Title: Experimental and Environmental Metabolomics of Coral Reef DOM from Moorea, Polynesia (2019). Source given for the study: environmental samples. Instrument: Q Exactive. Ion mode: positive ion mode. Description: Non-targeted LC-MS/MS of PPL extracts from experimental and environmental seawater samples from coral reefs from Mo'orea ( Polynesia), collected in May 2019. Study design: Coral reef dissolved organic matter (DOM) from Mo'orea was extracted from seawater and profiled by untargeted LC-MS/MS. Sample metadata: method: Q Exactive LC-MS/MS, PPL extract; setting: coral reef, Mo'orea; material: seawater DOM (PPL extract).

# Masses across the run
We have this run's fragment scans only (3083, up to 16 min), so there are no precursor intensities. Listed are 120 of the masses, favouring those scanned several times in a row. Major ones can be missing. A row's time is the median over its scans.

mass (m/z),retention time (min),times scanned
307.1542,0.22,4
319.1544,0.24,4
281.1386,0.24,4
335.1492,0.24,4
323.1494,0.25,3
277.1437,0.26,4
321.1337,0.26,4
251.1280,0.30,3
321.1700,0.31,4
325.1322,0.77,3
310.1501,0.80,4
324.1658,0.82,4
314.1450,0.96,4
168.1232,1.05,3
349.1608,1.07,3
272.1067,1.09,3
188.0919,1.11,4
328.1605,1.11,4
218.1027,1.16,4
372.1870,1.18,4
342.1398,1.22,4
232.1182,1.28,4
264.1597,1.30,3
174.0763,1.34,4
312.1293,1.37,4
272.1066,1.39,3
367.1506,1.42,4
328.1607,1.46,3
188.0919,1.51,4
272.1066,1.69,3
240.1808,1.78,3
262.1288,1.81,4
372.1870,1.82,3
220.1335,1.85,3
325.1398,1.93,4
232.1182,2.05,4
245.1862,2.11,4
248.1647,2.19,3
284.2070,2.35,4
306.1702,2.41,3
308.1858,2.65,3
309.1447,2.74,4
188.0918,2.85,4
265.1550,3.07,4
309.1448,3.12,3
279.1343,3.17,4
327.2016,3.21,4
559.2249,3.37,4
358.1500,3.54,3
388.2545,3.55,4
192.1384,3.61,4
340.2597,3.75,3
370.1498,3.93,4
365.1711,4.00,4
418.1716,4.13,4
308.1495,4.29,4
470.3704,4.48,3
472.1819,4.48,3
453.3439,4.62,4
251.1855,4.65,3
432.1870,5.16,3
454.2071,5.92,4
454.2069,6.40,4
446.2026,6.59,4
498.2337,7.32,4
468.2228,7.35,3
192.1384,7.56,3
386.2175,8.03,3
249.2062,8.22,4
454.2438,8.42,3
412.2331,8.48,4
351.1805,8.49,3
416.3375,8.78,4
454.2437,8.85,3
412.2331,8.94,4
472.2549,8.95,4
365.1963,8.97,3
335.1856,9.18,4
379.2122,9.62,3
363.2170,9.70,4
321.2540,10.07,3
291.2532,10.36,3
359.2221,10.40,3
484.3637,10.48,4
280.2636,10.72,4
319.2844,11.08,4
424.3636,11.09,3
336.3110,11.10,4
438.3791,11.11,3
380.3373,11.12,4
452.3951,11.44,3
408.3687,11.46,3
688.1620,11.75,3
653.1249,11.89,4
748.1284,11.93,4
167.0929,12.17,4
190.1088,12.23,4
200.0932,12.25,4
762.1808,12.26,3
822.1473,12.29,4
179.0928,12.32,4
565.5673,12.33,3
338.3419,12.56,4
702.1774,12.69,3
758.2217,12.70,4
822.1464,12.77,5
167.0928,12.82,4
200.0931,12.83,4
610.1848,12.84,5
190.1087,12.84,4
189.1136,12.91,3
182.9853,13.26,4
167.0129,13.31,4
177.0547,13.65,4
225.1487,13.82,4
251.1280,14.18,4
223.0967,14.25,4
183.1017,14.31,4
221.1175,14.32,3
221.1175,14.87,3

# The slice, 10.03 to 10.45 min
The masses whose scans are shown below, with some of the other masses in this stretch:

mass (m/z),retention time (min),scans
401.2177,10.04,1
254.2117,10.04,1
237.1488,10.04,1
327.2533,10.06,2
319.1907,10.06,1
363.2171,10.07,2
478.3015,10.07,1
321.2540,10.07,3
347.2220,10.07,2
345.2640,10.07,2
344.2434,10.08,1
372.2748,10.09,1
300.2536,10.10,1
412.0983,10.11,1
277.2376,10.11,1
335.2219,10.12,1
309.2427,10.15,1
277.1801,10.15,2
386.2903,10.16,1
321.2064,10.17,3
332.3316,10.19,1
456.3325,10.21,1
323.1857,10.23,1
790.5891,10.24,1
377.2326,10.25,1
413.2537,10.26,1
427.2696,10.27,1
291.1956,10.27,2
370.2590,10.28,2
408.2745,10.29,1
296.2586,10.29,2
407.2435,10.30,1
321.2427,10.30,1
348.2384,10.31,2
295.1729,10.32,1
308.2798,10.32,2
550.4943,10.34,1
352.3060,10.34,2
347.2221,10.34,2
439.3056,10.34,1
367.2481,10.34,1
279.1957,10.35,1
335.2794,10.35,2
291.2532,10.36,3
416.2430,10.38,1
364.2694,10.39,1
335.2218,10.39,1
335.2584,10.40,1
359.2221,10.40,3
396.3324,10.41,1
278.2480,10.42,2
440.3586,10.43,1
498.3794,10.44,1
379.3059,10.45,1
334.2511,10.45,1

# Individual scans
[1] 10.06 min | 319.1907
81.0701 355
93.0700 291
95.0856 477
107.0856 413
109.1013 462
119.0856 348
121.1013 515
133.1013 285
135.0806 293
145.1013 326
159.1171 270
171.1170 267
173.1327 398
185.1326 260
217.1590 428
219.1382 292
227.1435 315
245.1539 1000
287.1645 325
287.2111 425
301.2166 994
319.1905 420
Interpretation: The ion is C19H27O4+. Estimated probability 0.99.
Annotated peaks: 81.0701 C6H9+; 93.0700 C7H9+; 95.0856 C7H11+; 107.0856 C8H11+; 109.1013 C8H13+; 119.0856 C9H11+; 121.1013 C9H13+; 133.1013 C10H13+; 135.0806 C9H11O+; 145.1013 C11H13+; 159.1171 C12H15+; 171.1170 C13H15+; 173.1327 C13H17+; 185.1326 C14H17+; 217.1590 C15H21O+; 219.1382 C14H19O2+; 227.1435 C16H19O+ (C3H8O3 lost); 245.1539 C16H21O2+ (C3H6O2 lost); 287.1645 C18H23O3+ (CH4O lost); 319.1905 C19H27O4+ precursor

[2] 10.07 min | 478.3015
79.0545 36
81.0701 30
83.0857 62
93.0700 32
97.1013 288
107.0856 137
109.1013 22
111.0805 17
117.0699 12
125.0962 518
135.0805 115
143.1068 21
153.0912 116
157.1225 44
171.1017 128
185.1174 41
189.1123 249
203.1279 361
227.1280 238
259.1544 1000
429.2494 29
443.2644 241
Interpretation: Ion formula probably C23H44NO9+.
Annotated peaks: 83.0857 C6H11+; 97.1013 C7H13+; 107.0856 C8H11+; 125.0962 C8H13O+; 135.0805 C9H11O+; 153.0912 C9H13O2+; 157.1225 C9H17O2+; 171.1017 C9H15O3+; 185.1174 C10H17O3+; 189.1123 C9H17O4+; 203.1279 C10H19O4+; 227.1280 C12H19O4+; 259.1544 C13H23O5+; 443.2644 C23H39O8+ (H2O + NH3 lost)

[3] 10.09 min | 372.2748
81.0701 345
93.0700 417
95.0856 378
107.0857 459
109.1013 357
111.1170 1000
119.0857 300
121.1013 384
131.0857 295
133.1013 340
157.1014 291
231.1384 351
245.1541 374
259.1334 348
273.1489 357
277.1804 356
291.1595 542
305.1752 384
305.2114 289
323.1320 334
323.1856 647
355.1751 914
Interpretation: C20H38NO5+; most likely C20H34O5 as [M+NH4]+. No structure assigned. Estimated probability 0.72.
Annotated peaks: 81.0701 C6H9+; 93.0700 C7H9+; 95.0856 C7H11+; 107.0857 C8H11+; 109.1013 C8H13+; 111.1170 C8H15+; 119.0857 C9H11+; 121.1013 C9H13+; 131.0857 C10H11+; 133.1013 C10H13+; 157.1014 C12H13+; 277.1804 C17H25O3+; 305.2114 C19H29O3+

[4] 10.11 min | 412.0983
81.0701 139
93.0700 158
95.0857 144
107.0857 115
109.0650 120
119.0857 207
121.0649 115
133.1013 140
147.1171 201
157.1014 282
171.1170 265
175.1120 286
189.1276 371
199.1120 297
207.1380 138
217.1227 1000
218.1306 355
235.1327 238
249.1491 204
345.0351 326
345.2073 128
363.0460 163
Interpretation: Low-mass fragments fit 171.1170 C13H15+, 157.1014 C12H13+, 147.1171 C11H15+, 133.1013 C10H13+, 121.0649 C8H9O+, 119.0857 C9H11+, 109.0650 C7H9O+, 107.0857 C8H11+, 95.0857 C7H11+, 93.0700 C7H9+, 81.0701 C6H9+. Formula candidates: C19H23ClNO5S+ 0.09.

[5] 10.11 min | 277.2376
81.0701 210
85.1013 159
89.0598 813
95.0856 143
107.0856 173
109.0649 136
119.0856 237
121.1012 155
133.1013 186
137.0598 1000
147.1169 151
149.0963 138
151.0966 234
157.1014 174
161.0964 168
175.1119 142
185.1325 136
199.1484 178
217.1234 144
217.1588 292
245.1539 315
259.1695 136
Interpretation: The ion is C15H33O4+.

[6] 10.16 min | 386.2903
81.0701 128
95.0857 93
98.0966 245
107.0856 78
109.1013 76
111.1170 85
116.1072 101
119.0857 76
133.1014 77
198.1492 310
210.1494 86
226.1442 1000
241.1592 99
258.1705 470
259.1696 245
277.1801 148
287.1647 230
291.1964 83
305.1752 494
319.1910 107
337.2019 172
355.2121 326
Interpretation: Ion formula probably C21H40NO5+. Estimated probability 0.52.
Annotated peaks: 81.0701 C6H9+; 95.0857 C7H11+; 98.0966 C6H12N+; 107.0856 C8H11+; 109.1013 C8H13+; 111.1170 C8H15+; 116.1072 C6H14NO+; 119.0857 C9H11+; 133.1014 C10H13+; 198.1492 C11H20NO2+; 210.1494 C12H20NO2+; 226.1442 C12H20NO3+; 258.1705 C13H24NO4+; 291.1964 C18H27O3+

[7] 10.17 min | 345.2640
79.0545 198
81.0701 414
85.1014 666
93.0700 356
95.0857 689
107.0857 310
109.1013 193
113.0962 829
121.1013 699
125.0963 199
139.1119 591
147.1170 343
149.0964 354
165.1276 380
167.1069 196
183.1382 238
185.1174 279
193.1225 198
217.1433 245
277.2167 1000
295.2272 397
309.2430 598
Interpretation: A weak lead: FA 18:1;O3 methyl ester, C19H36O5, [M+H]+. Estimated probability 0.54.
Annotated peaks: 79.0545 C6H7+; 81.0701 C6H9+; 85.1014 C6H13+; 93.0700 C7H9+; 95.0857 C7H11+; 107.0857 C8H11+; 109.1013 C8H13+; 113.0962 C7H13O+; 121.1013 C9H13+; 125.0963 C8H13O+; 139.1119 C9H15O+; 147.1170 C11H15+; 149.0964 C10H13O+; 165.1276 C11H17O+; 167.1069 C10H15O2+; 183.1382 C11H19O2+; 185.1174 C10H17O3+; 217.1433 C11H21O4+; 277.2167 C18H29O2+; 295.2272 C18H31O3+; 309.2430 C19H33O3+ (2 H2O lost)

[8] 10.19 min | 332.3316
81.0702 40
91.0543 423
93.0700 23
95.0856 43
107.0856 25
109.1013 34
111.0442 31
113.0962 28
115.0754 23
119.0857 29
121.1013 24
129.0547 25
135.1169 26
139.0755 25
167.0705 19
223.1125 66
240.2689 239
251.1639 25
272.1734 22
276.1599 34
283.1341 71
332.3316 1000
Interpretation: [M]+ of C23H42N; probably Benzyl-dimethyl-tetradecylammonium, CCCCCCCCCCCCCC[N+](C)(C)Cc1ccccc1 or a near isomer. Estimated probability 0.88.
Ranked candidates for C23H42N [M]+: Benzyl-dimethyl-tetradecylammonium, CCCCCCCCCCCCCC[N+](C)(C)Cc1ccccc1: 0.40; none of these: 0.60
Annotated peaks: 81.0702 C6H9+; 91.0543 C7H7+; 93.0700 C7H9+; 95.0856 C7H11+; 107.0856 C8H11+; 109.1013 C8H13+; 119.0857 C9H11+; 121.1013 C9H13+; 135.1169 C10H15+; 240.2689 C16H34N+ (C7H8 lost); 332.3316 C23H42N+ precursor

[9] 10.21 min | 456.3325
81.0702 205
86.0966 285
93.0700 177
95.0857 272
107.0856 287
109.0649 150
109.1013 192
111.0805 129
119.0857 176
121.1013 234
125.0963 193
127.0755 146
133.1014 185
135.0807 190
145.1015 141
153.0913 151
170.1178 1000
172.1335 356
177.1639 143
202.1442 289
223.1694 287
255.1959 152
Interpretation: The ion is C25H46NO6+. A better scan would help confirm this. Estimated probability 0.91.
Annotated peaks: 81.0702 C6H9+; 93.0700 C7H9+; 95.0857 C7H11+; 107.0856 C8H11+; 109.0649 C7H9O+; 109.1013 C8H13+; 111.0805 C7H11O+; 119.0857 C9H11+; 121.1013 C9H13+; 125.0963 C8H13O+; 127.0755 C7H11O2+; 133.1014 C10H13+; 135.0807 C9H11O+; 145.1015 C11H13+; 153.0913 C9H13O2+; 170.1178 C9H16NO2+; 172.1335 C9H18NO2+; 177.1639 C13H21+; 202.1442 C10H20NO3+; 223.1694 C14H23O2+; 255.1959 C15H27O3+

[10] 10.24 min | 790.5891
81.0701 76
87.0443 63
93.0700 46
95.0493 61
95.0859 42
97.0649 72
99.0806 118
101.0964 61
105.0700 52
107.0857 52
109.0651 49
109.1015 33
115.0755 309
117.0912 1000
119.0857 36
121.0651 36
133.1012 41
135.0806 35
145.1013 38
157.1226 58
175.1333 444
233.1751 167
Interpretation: Likely CC(O)COC(C)COC(C)COC(C)COC(C)COC(C)COC(C)COC(C)COC(C)COC(C)COC(C)COC(C)COC(C)CO (C39H80O14, [M+NH4]+). Estimated probability 0.73.
Ranked candidates for C39H80O14 [M+NH4]+: CC(O)COC(C)COC(C)COC(C)COC(C)COC(C)COC(C)COC(C)COC(C)COC(C)COC(C)COC(C)COC(C)CO: 0.73; none of these: 0.27
Annotated peaks: 81.0701 C6H9+; 87.0443 C4H7O2+; 93.0700 C7H9+; 95.0493 C6H7O+; 95.0859 C7H11+; 97.0649 C6H9O+; 99.0806 C6H11O+; 101.0964 C6H13O+; 105.0700 C8H9+; 107.0857 C8H11+; 109.0651 C7H9O+; 115.0755 C6H11O2+; 117.0912 C6H13O2+; 133.1012 C10H13+; 157.1226 C9H17O2+; 175.1333 C9H19O3+; 233.1751 C12H25O4+

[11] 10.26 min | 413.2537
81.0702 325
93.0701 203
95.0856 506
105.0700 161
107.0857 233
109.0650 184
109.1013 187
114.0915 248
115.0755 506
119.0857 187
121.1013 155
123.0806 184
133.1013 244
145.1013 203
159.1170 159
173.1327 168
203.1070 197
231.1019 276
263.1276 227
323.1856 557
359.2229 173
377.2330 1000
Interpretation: C22H37O7+; most likely C22H36O7 as [M+H]+. No structure assigned. Estimated probability 0.86.
Annotated peaks: 81.0702 C6H9+; 93.0701 C7H9+; 95.0856 C7H11+; 105.0700 C8H9+; 107.0857 C8H11+; 109.0650 C7H9O+; 109.1013 C8H13+; 115.0755 C6H11O2+; 119.0857 C9H11+; 121.1013 C9H13+; 123.0806 C8H11O+; 133.1013 C10H13+; 145.1013 C11H13+; 159.1170 C12H15+; 173.1327 C13H17+; 203.1070 C13H15O2+; 323.1856 C18H27O5+ (C4H10O2 lost); 359.2229 C22H31O4+ (3 H2O lost); 377.2330 C22H33O5+ (2 H2O lost)

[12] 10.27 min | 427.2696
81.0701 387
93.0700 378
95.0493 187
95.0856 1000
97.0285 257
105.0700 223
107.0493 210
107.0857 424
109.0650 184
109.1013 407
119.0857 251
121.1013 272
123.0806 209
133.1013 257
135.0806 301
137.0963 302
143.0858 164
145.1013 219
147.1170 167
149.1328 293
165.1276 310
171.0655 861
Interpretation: C23H39O7+; most likely C23H38O7 as [M+H]+. No structure assigned. Estimated probability 0.85.
Annotated peaks: 81.0701 C6H9+; 93.0700 C7H9+; 95.0493 C6H7O+; 95.0856 C7H11+; 97.0285 C5H5O2+; 105.0700 C8H9+; 107.0493 C7H7O+; 107.0857 C8H11+; 109.0650 C7H9O+; 109.1013 C8H13+; 119.0857 C9H11+; 121.1013 C9H13+; 123.0806 C8H11O+; 133.1013 C10H13+; 135.0806 C9H11O+; 137.0963 C9H13O+; 143.0858 C11H11+; 145.1013 C11H13+; 147.1170 C11H15+; 149.1328 C11H17+; 165.1276 C11H17O+; 171.0655 C8H11O4+

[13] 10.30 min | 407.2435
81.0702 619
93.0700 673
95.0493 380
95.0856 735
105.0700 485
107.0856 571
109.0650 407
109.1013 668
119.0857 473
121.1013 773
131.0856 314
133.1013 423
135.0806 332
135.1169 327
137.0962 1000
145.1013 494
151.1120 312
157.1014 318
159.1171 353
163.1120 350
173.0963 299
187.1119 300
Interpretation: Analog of 5-[5-(acetyloxymethyl)-1,2,4a-trimethyl-7-oxo-3,4,8,8a-tetrahydro-2H-naphthalen-1-yl]-3-methylpentanoic acid (CC(=O)OCC1=CC(=O)CC2C1(C)CCC(C)C2(C)CCC(C)CC(=O)O); mass difference +27.9949, +CO. 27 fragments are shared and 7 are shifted. Formula C23H34O6, [M+H]+. Treat the relationship as a lead only.
Annotated peaks: 81.0702 C6H9+; 93.0700 C7H9+; 95.0493 C6H7O+; 95.0856 C7H11+; 105.0700 C8H9+; 107.0856 C8H11+; 109.0650 C7H9O+; 109.1013 C8H13+; 119.0857 C9H11+; 121.1013 C9H13+; 131.0856 C10H11+; 133.1013 C10H13+; 135.0806 C9H11O+; 135.1169 C10H15+; 137.0962 C9H13O+; 145.1013 C11H13+; 151.1120 C10H15O+; 157.1014 C12H13+; 159.1171 C12H15+; 163.1120 C11H15O+; 173.0963 C12H13O+; 187.1119 C13H15O+

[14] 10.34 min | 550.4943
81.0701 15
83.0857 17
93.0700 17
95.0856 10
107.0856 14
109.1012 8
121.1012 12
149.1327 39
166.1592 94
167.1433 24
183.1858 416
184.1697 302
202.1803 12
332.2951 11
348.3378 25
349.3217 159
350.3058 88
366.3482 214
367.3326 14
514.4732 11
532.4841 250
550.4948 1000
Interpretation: Tentatively 1,13,25-triazacyclohexatriacontane-2,14,26-trione, O=C1CCCCCCCCCCNC(=O)CCCCCCCCCCNC(=O)CCCCCCCCCCN1 or a related isomer (C33H63N3O3, [M+H]+). Estimated probability 0.50.
Ranked candidates for C33H63N3O3 [M+H]+: 1,13,25-triazacyclohexatriacontane-2,14,26-trione, O=C1CCCCCCCCCCNC(=O)CCCCCCCCCCNC(=O)CCCCCCCCCCN1: 0.10; none of these: 0.90
Annotated peaks: 83.0857 C6H11+; 93.0700 C7H9+; 149.1327 C11H17+; 166.1592 C11H20N+; 167.1433 C11H19O+; 183.1858 C11H23N2+; 184.1697 C11H22NO+; 348.3378 C22H42N3+; 349.3217 C22H41N2O+; 350.3058 C22H40NO2+; 366.3482 C22H44N3O+; 532.4841 C33H62N3O2+ (H2O lost); 550.4948 C33H64N3O3+ precursor

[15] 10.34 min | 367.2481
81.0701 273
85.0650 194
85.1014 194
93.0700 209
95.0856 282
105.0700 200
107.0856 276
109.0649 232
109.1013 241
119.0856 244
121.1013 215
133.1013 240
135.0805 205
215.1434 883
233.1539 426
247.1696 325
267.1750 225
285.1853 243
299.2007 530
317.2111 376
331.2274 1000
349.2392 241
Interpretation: The ion is C21H35O5+. Estimated probability 1.00.
Annotated peaks: 81.0701 C6H9+; 85.0650 C5H9O+; 85.1014 C6H13+; 93.0700 C7H9+; 95.0856 C7H11+; 105.0700 C8H9+; 107.0856 C8H11+; 109.0649 C7H9O+; 109.1013 C8H13+; 119.0856 C9H11+; 121.1013 C9H13+; 133.1013 C10H13+; 135.0805 C9H11O+; 233.1539 C15H21O2+; 247.1696 C16H23O2+; 267.1750 C19H23O+; 285.1853 C19H25O2+; 299.2007 C20H27O2+; 317.2111 C20H29O3+; 331.2274 C21H31O3+ (2 H2O lost)

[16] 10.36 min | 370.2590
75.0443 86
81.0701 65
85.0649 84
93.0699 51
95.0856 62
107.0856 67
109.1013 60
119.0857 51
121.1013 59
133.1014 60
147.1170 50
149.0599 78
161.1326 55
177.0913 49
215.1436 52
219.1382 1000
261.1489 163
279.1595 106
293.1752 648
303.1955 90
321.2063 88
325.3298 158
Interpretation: C20H36NO5+; most likely C20H32O5 as [M+NH4]+. No structure assigned. Much of the strong signal is not assigned to this ion.

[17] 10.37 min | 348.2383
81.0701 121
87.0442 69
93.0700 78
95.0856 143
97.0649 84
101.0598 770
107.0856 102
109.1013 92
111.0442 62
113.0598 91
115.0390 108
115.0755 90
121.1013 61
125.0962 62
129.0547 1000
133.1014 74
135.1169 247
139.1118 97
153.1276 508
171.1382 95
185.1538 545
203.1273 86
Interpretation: Tentatively 6-(5-hexoxy-5-oxopentanoyl)oxyhexanoic acid, CCCCCCOC(=O)CCCC(=O)OCCCCCC(=O)O or a related isomer (C17H30O6, [M+NH4]+). Estimated probability 0.52. Likely class: Fatty Acyls.
Annotated peaks: 81.0701 C6H9+; 87.0442 C4H7O2+; 93.0700 C7H9+; 95.0856 C7H11+; 97.0649 C6H9O+; 101.0598 C5H9O2+; 107.0856 C8H11+; 109.1013 C8H13+; 111.0442 C6H7O2+; 113.0598 C6H9O2+; 115.0390 C5H7O3+; 115.0755 C6H11O2+; 121.1013 C9H13+; 125.0962 C8H13O+; 129.0547 C6H9O3+; 133.1014 C10H13+; 135.1169 C10H15+; 139.1118 C9H15O+; 153.1276 C10H17O+; 171.1382 C10H19O2+; 185.1538 C11H21O2+; 203.1273 C10H19O4+

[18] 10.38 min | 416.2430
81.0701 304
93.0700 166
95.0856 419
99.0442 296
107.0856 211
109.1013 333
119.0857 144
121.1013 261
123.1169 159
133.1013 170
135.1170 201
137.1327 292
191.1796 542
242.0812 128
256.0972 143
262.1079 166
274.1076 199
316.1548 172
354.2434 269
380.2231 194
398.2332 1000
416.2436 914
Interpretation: The ion is C24H34NO5+. Estimated probability 0.99.
Annotated peaks: 81.0701 C6H9+; 93.0700 C7H9+; 95.0856 C7H11+; 99.0442 C5H7O2+; 107.0856 C8H11+; 109.1013 C8H13+; 119.0857 C9H11+; 121.1013 C9H13+; 123.1169 C9H15+; 133.1013 C10H13+; 135.1170 C10H15+; 137.1327 C10H17+; 191.1796 C14H23+; 242.0812 C14H12NO3+; 256.0972 C15H14NO3+; 262.1079 C14H16NO4+; 274.1076 C15H16NO4+; 316.1548 C18H22NO4+; 354.2434 C23H32NO2+ (CH2O3 lost); 380.2231 C24H30NO3+ (2 H2O lost); 398.2332 C24H32NO4+ (H2O lost); 416.2436 C24H34NO5+ precursor

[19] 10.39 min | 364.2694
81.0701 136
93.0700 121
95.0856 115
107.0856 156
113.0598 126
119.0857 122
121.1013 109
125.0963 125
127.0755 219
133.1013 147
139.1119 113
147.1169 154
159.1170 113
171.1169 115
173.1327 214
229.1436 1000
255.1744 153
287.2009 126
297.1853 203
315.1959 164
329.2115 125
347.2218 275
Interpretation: C18H38NO6+; most likely C18H34O6 as [M+NH4]+. No structure assigned. A better scan would help confirm this. Estimated probability 0.92.
Annotated peaks: 81.0701 C6H9+; 93.0700 C7H9+; 95.0856 C7H11+; 107.0856 C8H11+; 113.0598 C6H9O2+; 119.0857 C9H11+; 121.1013 C9H13+; 125.0963 C8H13O+; 127.0755 C7H11O2+; 133.1013 C10H13+; 139.1119 C9H15O+; 147.1169 C11H15+; 159.1170 C12H15+; 171.1169 C13H15+; 173.1327 C13H17+

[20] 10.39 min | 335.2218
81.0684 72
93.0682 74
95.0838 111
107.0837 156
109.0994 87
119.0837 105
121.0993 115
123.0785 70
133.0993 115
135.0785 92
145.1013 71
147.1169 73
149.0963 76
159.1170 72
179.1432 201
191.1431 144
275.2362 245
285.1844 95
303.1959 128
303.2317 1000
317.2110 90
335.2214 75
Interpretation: The ion is C20H31O4+.

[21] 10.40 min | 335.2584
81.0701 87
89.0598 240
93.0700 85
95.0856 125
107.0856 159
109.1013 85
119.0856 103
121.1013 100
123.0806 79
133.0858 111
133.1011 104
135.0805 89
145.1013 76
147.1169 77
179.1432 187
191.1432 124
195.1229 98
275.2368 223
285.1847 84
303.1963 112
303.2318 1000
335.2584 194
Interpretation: C21H35O3+; most likely C21H34O3 as [M+H]+. No structure assigned. Estimated probability 0.86.
Annotated peaks: 81.0701 C6H9+; 93.0700 C7H9+; 95.0856 C7H11+; 107.0856 C8H11+; 109.1013 C8H13+; 119.0856 C9H11+; 121.1013 C9H13+; 123.0806 C8H11O+; 133.1011 C10H13+; 135.0805 C9H11O+; 145.1013 C11H13+; 147.1169 C11H15+; 179.1432 C12H19O+; 191.1432 C13H19O+; 275.2368 C19H31O+ (C2H4O2 lost); 303.2318 C20H31O2+ (CH4O lost); 335.2584 C21H35O3+ precursor

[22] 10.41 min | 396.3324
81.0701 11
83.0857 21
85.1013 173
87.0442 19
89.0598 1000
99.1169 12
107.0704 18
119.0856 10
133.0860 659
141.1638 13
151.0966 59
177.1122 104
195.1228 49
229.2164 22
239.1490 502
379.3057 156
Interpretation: Tentatively 2-[2-[2-[2-(2-decoxyethoxy)ethoxy]ethoxy]ethoxy]ethanol, CCCCCCCCCCOCCOCCOCCOCCOCCO or a related isomer (C20H42O6, [M+NH4]+). Estimated probability 0.51. Likely class: Organooxygen compounds.
Annotated peaks: 85.1013 C6H13+; 89.0598 C4H9O2+; 133.0860 C6H13O3+; 151.0966 C6H15O4+; 177.1122 C8H17O4+; 195.1228 C8H19O5+; 239.1490 C10H23O6+; 379.3057 C20H43O6+ (NH3 lost)

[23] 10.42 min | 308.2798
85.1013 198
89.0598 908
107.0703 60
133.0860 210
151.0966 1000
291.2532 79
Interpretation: Tentatively 2-[2-(2-decoxyethoxy)ethoxy]ethanol, CCCCCCCCCCOCCOCCOCCO or a related isomer (C16H34O4, [M+NH4]+). Estimated probability 0.56.
Annotated peaks: 85.1013 C6H13+; 107.0703 C4H11O3+; 151.0966 C6H15O4+; 291.2532 C16H35O4+ (NH3 lost)

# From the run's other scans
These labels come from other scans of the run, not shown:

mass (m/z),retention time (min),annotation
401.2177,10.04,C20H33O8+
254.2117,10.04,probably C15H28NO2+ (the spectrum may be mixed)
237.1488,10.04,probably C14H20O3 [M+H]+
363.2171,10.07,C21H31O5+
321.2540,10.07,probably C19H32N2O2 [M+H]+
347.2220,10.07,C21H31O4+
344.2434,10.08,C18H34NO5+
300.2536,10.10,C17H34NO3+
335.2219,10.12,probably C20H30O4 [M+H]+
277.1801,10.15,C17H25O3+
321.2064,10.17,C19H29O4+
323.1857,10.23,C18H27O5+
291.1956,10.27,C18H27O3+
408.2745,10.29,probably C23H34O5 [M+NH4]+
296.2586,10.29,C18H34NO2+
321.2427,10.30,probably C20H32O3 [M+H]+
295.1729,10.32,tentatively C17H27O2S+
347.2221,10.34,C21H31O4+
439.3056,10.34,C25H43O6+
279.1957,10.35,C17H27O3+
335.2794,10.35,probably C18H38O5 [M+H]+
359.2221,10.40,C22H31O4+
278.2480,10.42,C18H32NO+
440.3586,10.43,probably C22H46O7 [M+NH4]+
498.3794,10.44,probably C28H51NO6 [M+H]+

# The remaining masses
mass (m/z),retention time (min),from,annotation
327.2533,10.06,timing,probably [M+H-H2O]+ of the molecule that gives 345.2640 (tentatively FA 18:1;O3 methyl ester)
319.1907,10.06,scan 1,C19H27O4+
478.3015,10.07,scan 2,tentatively C23H44NO9+
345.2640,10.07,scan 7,"tentatively FA 18:1;O3 methyl ester, C19H36O5 [M+H]+"
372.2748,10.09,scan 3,probably C20H34O5 [M+NH4]+
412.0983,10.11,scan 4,unknown
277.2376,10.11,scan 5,probably C15H33O4+
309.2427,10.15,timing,probably [M+H-2H2O]+ of the molecule that gives 345.2640 (tentatively FA 18:1;O3 methyl ester)
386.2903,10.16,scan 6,tentatively C21H40NO5+
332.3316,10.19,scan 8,"likely Benzyl-dimethyl-tetradecylammonium or an isomer, C23H42N [M]+, usually a lab contaminant"
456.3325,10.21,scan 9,probably C25H46NO6+
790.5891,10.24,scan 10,"likely CC(O)COC(C)COC(C)COC(C)COC(C)COC(C)COC(C)COC(C)COC(C)COC(C)COC(C)COC(C)COC(C)CO, C39H80O14 [M+NH4]+, usually a lab contaminant"
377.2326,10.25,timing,probably [M+H-2H2O]+ of the molecule that gives 413.2537 (C22H36O7)
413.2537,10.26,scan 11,probably C22H36O7 [M+H]+
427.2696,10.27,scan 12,probably C23H38O7 [M+H]+
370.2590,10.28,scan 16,probably C20H32O5 [M+NH4]+ (the spectrum may be mixed)
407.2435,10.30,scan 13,probably C23H34O6 [M+H]+
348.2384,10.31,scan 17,"tentatively 6-(5-hexoxy-5-oxopentanoyl)oxyhexanoic acid or an isomer, C17H30O6 [M+NH4]+, usually a lab contaminant"
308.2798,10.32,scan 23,"tentatively 2-[2-(2-decoxyethoxy)ethoxy]ethanol or an isomer, C16H34O4 [M+NH4]+, usually a lab contaminant"
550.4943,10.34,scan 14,"tentatively 1,13,25-triazacyclohexatriacontane-2,14,26-trione or an isomer, C33H63N3O3 [M+H]+"
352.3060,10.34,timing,probably [M+NH4]+ of the molecule that gives 335.2794 (C18H38O5)
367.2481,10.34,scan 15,C21H35O5+
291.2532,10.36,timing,"probably [M+H]+ of the molecule that gives 308.2798 (tentatively 2-[2-(2-decoxyethoxy)ethoxy]ethanol or an isomer), usually a lab contaminant"
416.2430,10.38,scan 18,C24H34NO5+
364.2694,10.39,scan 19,probably C18H34O6 [M+NH4]+
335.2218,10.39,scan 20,probably C20H31O4+
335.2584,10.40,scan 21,probably C21H34O3 [M+H]+
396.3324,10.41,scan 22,"tentatively 2-[2-[2-[2-(2-decoxyethoxy)ethoxy]ethoxy]ethoxy]ethanol or an isomer, C20H42O6 [M+NH4]+, usually a lab contaminant"
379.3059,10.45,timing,"probably [M+H]+ of the molecule that gives 396.3324 (C20H42O6), usually a lab contaminant"
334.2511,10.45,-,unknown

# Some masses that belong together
- At 10.07 min, 3 masses probably come from one molecule, tentatively FA 18:1;O3 methyl ester (C19H36O5): 345.2640 [M+H]+, 327.2533 [M+H-H2O]+ and 309.2427 [M+H-2H2O]+.
- At 10.26 min, 2 masses probably come from one molecule, C22H36O7: 413.2537 [M+H]+ and 377.2326 [M+H-2H2O]+.
- At 10.32 min, 2 masses probably come from one molecule, tentatively 2-[2-(2-decoxyethoxy)ethoxy]ethanol or an isomer (C16H34O4), usually a lab contaminant: 308.2798 [M+NH4]+ and 291.2532 [M+H]+.
- At 10.35 min, 2 masses probably come from one molecule, C18H38O5: 335.2794 [M+H]+ and 352.3060 [M+NH4]+.
- At 10.41 min, 2 masses probably come from one molecule, tentatively 2-[2-[2-[2-(2-decoxyethoxy)ethoxy]ethoxy]ethoxy]ethanol or an isomer (C20H42O6), usually a lab contaminant: 396.3324 [M+NH4]+ and 379.3059 [M+H]+.